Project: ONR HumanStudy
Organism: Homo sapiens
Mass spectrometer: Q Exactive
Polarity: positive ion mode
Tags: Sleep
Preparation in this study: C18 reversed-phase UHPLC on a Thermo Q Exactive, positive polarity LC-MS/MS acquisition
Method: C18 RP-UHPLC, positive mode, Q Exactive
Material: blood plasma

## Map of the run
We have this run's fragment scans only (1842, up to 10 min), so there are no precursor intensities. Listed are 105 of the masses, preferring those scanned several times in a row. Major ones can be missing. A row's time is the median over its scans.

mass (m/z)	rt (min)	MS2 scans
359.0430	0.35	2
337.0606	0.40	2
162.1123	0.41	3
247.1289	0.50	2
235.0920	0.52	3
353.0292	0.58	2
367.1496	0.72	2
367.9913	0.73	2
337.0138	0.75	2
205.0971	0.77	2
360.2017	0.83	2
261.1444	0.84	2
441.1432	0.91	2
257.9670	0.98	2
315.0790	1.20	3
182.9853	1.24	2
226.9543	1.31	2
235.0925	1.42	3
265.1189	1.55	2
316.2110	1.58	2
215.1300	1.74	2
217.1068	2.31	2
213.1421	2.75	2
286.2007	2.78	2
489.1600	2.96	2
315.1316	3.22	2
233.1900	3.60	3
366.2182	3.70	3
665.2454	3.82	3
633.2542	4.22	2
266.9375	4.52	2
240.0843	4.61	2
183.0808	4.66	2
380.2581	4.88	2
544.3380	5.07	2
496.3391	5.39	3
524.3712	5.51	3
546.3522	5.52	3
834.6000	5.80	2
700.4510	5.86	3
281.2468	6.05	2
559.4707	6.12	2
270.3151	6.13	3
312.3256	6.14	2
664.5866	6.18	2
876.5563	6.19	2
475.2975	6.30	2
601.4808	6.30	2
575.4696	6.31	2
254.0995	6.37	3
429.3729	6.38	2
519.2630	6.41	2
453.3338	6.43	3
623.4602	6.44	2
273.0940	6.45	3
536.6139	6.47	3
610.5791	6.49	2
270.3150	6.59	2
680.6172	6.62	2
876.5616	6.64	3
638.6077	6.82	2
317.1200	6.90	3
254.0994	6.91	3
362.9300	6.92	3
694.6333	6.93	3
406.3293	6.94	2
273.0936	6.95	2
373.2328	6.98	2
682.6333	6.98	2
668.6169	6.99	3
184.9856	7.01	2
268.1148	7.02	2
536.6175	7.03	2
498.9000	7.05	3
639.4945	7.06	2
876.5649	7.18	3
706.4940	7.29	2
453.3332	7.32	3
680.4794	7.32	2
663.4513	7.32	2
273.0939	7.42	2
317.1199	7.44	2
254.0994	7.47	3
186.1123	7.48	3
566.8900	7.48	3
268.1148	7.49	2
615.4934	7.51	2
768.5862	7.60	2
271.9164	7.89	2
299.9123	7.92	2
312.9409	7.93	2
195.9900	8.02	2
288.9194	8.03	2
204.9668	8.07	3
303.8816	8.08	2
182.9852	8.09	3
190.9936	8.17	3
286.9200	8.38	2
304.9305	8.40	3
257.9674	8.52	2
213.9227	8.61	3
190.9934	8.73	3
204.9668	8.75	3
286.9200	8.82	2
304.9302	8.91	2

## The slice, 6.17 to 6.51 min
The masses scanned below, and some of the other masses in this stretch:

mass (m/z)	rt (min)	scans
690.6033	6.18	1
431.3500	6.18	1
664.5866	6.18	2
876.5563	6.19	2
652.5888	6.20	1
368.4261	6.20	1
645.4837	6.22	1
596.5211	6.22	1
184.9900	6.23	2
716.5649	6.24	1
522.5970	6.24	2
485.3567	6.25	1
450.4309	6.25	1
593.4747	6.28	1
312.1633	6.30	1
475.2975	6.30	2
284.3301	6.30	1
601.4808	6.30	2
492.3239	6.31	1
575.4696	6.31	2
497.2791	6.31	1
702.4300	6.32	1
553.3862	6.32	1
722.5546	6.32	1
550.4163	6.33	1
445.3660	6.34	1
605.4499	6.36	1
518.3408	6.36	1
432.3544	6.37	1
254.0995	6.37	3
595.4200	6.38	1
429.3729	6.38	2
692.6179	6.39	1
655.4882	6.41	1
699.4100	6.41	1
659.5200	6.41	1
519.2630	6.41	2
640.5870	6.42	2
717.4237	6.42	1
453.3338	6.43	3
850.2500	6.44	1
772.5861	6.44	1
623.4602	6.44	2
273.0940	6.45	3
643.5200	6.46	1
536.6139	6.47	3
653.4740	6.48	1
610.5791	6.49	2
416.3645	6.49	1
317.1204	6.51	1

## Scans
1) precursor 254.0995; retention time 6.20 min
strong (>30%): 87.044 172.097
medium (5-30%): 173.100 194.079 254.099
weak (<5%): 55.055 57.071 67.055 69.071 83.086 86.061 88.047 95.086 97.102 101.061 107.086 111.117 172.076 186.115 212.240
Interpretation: Tentatively 2-[acetyl(2-acetyloxyethyl)amino]ethyl acetate, CC(=O)OCCN(CCOC(C)=O)C(C)=O (C10H17NO5, [M+Na]+). Estimated probability 0.64. Likely class: Carboxylic acids and derivatives.
Annotated peaks: 87.044: C4H7O2+ loss of C6H10NNaO3; 172.097: C8H14NO3+ loss of C2H3NaO2; 194.079: C8H13NNaO3+ loss of C2H4O2; 254.099: C10H17NNaO5+ (precursor)
Possible structures for C10H17NO5 [M+Na]+ (probability): 2-[acetyl(2-acetyloxyethyl)amino]ethyl acetate, CC(=O)OCCN(CCOC(C)=O)C(C)=O 64%; other 36%

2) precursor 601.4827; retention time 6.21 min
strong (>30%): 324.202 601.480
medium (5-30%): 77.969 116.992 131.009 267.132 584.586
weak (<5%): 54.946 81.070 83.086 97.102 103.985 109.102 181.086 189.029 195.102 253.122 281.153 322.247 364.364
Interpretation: Ion formula probably C36H66NaO5+. Another ion of the same compound would help confirm this.

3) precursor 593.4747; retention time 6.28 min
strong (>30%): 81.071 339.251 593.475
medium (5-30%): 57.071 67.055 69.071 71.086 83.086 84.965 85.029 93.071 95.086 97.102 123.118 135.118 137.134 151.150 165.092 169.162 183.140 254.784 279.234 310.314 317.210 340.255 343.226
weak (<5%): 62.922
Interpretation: Ion formula probably C36H65O6+. The call may need more than this one scan. Estimated probability 0.66.
Annotated peaks: 57.071: C4H9+; 67.055: C5H7+; 69.071: C5H9+; 71.086: C5H11+; 81.071: C6H9+; 83.086: C6H11+; 85.029: C4H5O2+; 93.071: C7H9+; 95.086: C7H11+; 97.102: C7H13+; 123.118: C9H15+; 165.092: C10H13O2+; 317.210: C20H29O3+; 339.251: C20H35O4+; 593.475: C36H65O6+ (precursor)

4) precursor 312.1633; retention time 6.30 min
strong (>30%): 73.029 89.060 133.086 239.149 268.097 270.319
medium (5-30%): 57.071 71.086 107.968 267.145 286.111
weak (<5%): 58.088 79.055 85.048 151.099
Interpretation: Ion formula probably C12H26NO8+. A better scan would help confirm this. Estimated probability 0.63.
Annotated peaks: 57.071: C4H9+; 71.086: C5H11+; 73.029: C3H5O2+; 79.055: C6H7+; 89.060: C4H9O2+; 133.086: C6H13O3+ loss of C6H13NO5; 239.149: C10H23O6+ loss of C2H3NO2; 267.145: C11H23O7+ loss of CH3NO
Possible structures for C12H22O8 [M+NH4]+ (probability): O=COCCOCCOCCOCCOCCOC=O (in silico) 9%; O=C(O)CCOCCOCCOCCOCCC(=O)O 3%; other 88%

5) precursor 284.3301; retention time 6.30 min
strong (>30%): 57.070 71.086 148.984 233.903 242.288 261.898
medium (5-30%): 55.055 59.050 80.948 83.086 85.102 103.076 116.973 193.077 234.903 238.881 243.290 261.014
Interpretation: Fragments with one fitting formula: 85.102 C6H13+, 83.086 C6H11+, 71.086 C5H11+, 59.050 C3H7O+, 57.070 C4H9+, 55.055 C4H7+. No formula scored well. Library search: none.

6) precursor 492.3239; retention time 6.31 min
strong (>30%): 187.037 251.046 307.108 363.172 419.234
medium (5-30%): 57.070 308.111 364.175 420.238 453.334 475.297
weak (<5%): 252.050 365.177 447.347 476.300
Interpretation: Ion formula probably C28H47NO4P+. Estimated probability 0.62.
Annotated peaks: 57.070: C4H9+; 251.046: C12H12O4P+; 307.108: C16H20O4P+ loss of C12H27N; 363.172: C20H28O4P+ loss of C8H19N; 419.234: C24H36O4P+ loss of C4H11N; 475.297: C28H44O4P+ loss of NH3
Possible structures for C28H43O4P [M+NH4]+ (probability): bis(2,4-ditert-butylphenyl) hydrogen phosphate, CC(C)(C)c1ccc(OP(=O)(O)Oc2ccc(C(C)(C)C)cc2C(C)(C)C)c(C(C)(C)C)c1 38%; other 62%

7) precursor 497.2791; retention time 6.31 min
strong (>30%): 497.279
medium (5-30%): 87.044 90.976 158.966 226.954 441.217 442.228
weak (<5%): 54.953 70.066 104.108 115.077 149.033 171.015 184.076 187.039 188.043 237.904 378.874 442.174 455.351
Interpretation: Ion formula probably C28H43NaO4P+. Another ion of the same compound would help confirm this.

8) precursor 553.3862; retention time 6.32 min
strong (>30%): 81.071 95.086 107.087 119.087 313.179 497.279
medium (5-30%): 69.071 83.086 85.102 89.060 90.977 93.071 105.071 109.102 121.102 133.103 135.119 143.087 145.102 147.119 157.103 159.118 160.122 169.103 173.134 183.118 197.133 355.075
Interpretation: Ion formula probably C30H58NaO5S+. A better scan would help confirm this.

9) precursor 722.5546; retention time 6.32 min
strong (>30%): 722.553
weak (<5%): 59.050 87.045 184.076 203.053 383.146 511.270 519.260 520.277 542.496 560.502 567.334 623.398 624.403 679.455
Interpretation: Losses from the precursor: C6H10O5 to 560.502. Fragments with one fitting formula: 87.045 C4H7O2+, 59.050 C3H7O+. No formula scored well. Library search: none.

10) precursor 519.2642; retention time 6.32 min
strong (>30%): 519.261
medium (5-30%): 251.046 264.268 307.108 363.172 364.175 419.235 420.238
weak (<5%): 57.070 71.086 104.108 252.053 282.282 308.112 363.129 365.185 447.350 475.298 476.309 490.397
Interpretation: Fragments with one fitting formula: 104.108 C5H14NO+, 57.070 C4H9+. No formula scored well. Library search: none.

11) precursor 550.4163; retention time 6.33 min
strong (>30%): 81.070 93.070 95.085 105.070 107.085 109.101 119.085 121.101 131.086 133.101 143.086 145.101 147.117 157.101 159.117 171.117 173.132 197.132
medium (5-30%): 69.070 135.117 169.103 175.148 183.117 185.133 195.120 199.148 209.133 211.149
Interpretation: Fragments with one fitting formula: 173.132 C13H17+, 171.117 C13H15+, 159.117 C12H15+, 157.101 C12H13+, 147.117 C11H15+, 145.101 C11H13+, 143.086 C11H11+, 135.117 C10H15+, 133.101 C10H13+, 131.086 C10H11+, 121.101 C9H13+, 119.085 C9H11+, 109.101 C8H13+, 107.085 C8H11+, 105.070 C8H9+, 95.085 C7H11+, 93.070 C7H9+, 81.070 C6H9+, 69.070 C5H9+. No formula scored well. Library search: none.

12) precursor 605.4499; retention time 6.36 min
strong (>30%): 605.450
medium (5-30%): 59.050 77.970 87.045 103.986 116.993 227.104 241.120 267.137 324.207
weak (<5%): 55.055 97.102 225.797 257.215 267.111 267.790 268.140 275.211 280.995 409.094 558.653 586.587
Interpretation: Fragments with one fitting formula: 97.102 C7H13+, 87.045 C4H7O2+, 59.050 C3H7O+, 55.055 C4H7+. No formula scored well. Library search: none.

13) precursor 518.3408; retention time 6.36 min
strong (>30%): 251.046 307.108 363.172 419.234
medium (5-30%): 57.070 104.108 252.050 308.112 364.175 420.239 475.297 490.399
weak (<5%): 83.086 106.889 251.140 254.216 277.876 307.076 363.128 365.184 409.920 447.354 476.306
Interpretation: Ion formula probably C30H49NO4P+. Estimated probability 0.70.
Annotated peaks: 57.070: C4H9+; 104.108: C5H14NO+; 251.046: C12H12O4P+; 307.108: C16H20O4P+; 363.172: C20H28O4P+ loss of C10H21N; 419.234: C24H36O4P+ loss of C6H13N; 475.297: C28H44O4P+ loss of C2H5N

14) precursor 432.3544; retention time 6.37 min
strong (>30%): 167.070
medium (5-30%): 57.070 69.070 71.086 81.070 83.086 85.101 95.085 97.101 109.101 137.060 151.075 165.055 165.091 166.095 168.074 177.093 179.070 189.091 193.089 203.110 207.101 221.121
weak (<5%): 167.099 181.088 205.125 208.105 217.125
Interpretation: Fragments with one fitting formula: 109.101 C8H13+, 97.101 C7H13+, 95.085 C7H11+, 85.101 C6H13+, 83.086 C6H11+, 81.070 C6H9+, 71.086 C5H11+, 69.070 C5H9+, 57.070 C4H9+. No formula scored well. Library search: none.

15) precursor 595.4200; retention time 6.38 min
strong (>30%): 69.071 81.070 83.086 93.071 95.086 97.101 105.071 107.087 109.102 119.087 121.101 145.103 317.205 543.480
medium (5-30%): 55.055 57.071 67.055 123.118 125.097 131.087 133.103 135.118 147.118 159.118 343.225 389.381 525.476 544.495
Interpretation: Fragments with one fitting formula: 121.101 C9H13+, 97.101 C7H13+, 95.086 C7H11+, 93.071 C7H9+, 83.086 C6H11+, 81.070 C6H9+, 69.071 C5H9+, 67.055 C5H7+, 57.071 C4H9+, 55.055 C4H7+. No formula scored well. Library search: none.

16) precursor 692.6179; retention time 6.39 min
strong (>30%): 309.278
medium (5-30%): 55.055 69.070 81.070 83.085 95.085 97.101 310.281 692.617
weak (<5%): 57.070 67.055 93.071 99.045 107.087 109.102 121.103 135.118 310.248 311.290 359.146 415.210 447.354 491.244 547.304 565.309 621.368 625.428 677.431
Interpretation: Formula candidates: C43H82NO5+, score 0.64. Top candidate: [M+NH4]+ of C43H78O5. Under C43H82NO5+: fragment formulas: 309.278 C20H37O2+, 97.101 C7H13+, 95.085 C7H11+, 83.085 C6H11+, 81.070 C6H9+, 69.070 C5H9+, 55.055 C4H7+. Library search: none.

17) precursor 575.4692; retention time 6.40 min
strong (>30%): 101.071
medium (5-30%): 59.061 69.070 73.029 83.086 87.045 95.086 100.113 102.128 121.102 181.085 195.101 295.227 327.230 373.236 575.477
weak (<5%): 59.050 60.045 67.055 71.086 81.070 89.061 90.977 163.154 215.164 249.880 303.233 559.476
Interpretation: Fragments with one fitting formula: 121.102 C9H13+, 102.128 C6H16N+, 101.071 C4H9N2O+, 100.113 C6H14N+, 95.086 C7H11+, 87.045 C4H7O2+, 83.086 C6H11+, 73.029 C3H5O2+, 69.070 C5H9+, 59.061 C2H7N2+. No formula scored well. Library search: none.

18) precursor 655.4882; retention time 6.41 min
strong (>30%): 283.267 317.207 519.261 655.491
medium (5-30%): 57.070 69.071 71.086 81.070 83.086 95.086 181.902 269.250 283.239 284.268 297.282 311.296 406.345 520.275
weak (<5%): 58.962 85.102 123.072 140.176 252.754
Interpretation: Fragments with one fitting formula: 95.086 C7H11+, 85.102 C6H13+, 83.086 C6H11+, 81.070 C6H9+, 71.086 C5H11+, 69.071 C5H9+, 57.070 C4H9+. No formula scored well. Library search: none.

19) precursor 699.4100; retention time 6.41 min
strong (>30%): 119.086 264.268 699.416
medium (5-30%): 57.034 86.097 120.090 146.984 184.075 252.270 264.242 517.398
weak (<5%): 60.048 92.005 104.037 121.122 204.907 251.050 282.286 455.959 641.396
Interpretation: Fragments with one fitting formula: 119.086 C9H11+, 86.097 C5H12N+, 57.034 C3H5O+. No formula scored well. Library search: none.

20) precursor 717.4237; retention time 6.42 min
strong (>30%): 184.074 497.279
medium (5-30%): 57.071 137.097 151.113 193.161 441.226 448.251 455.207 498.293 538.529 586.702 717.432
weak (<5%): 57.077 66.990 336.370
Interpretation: Fragments with one fitting formula: 151.113 C10H15O+, 57.071 C4H9+. No formula scored well. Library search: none.

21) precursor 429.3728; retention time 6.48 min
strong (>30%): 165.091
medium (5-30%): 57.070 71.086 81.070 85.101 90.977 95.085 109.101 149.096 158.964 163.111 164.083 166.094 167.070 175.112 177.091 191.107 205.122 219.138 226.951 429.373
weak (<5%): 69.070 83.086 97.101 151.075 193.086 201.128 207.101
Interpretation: C29H49O2+; most likely C29H48O2 as [M+H]+. No structure assigned. Estimated probability 0.76. Likely class: Prenol lipids.
Annotated peaks: 57.070: C4H9+; 69.070: C5H9+; 71.086: C5H11+; 81.070: C6H9+; 83.086: C6H11+; 85.101: C6H13+; 95.085: C7H11+; 97.101: C7H13+; 109.101: C8H13+; 149.096: C10H13O+; 151.075: C9H11O2+; 163.111: C11H15O+; 165.091: C10H13O2+; 175.112: C12H15O+; 177.091: C11H13O2+; 191.107: C12H15O2+; 205.122: C13H17O2+; 219.138: C14H19O2+; 429.373: C29H49O2+ (precursor)
Possible structures (probability): Cc1c(C)c2c(c(C)c1O)CCC(C)(C=CCC(C)CCCC(C)CCCC(C)C)O2 as [M+H]+ 13%; Cc1c(C)c2c(c(C)c1O)CCC(C)(CCCC(C)CCCC(C)CCCC(C)(C)O)O2 as [M+H-H2O]+ 7%; 13-hydroxy-alpha-tocopherol, Cc1c(C)c2c(c(C)c1O)CCC(C)(CCCC(C)CCCC(C)CCCC(C)CO)O2 as [M+H-H2O]+ 4%; other 76%

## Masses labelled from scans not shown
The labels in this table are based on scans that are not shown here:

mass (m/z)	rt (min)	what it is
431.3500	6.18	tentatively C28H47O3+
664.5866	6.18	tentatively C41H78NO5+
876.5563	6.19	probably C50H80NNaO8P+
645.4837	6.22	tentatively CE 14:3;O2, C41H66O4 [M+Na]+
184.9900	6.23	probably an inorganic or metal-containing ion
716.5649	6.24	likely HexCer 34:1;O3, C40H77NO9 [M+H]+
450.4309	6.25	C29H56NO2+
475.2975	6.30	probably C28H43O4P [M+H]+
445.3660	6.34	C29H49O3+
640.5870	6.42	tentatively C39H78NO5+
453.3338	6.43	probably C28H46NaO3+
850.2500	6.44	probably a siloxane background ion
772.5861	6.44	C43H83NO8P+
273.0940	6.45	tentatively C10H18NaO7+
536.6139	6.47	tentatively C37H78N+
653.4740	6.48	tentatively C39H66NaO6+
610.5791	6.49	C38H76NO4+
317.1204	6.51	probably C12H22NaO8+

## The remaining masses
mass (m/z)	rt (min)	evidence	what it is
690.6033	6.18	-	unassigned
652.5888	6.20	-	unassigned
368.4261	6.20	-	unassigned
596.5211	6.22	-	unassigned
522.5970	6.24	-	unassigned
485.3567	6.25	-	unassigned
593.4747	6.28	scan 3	tentatively C36H65O6+
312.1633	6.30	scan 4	tentatively C12H26NO8+
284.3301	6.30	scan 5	unassigned
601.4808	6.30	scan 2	tentatively C36H66NaO5+
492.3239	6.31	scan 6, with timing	probably [M+NH4]+ of the molecule that gives 475.2975 (C28H43O4P)
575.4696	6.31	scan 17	unassigned
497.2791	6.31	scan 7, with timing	probably [M+Na]+ of the molecule that gives 475.2975 (C28H43O4P)
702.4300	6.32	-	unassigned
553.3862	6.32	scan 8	tentatively C30H58NaO5S+
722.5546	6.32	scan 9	unassigned
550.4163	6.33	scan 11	unassigned
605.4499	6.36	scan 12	unassigned
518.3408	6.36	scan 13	tentatively C30H49NO4P+
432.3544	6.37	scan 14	unassigned
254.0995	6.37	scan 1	tentatively 2-[acetyl(2-acetyloxyethyl)amino]ethyl acetate, C10H17NO5 [M+Na]+, usually a lab contaminant
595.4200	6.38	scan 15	unassigned
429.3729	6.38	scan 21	probably C29H48O2 [M+H]+
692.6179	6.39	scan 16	unassigned
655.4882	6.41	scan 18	unassigned
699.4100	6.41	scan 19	unassigned
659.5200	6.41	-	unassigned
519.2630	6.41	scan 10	unassigned
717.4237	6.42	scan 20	unassigned
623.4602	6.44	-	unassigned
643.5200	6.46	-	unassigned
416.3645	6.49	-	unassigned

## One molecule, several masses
- At 6.30 min, 3 masses probably come from one molecule, C28H43O4P: 475.2975 [M+H]+, 497.2791 [M+Na]+ and 492.3239 [M+NH4]+.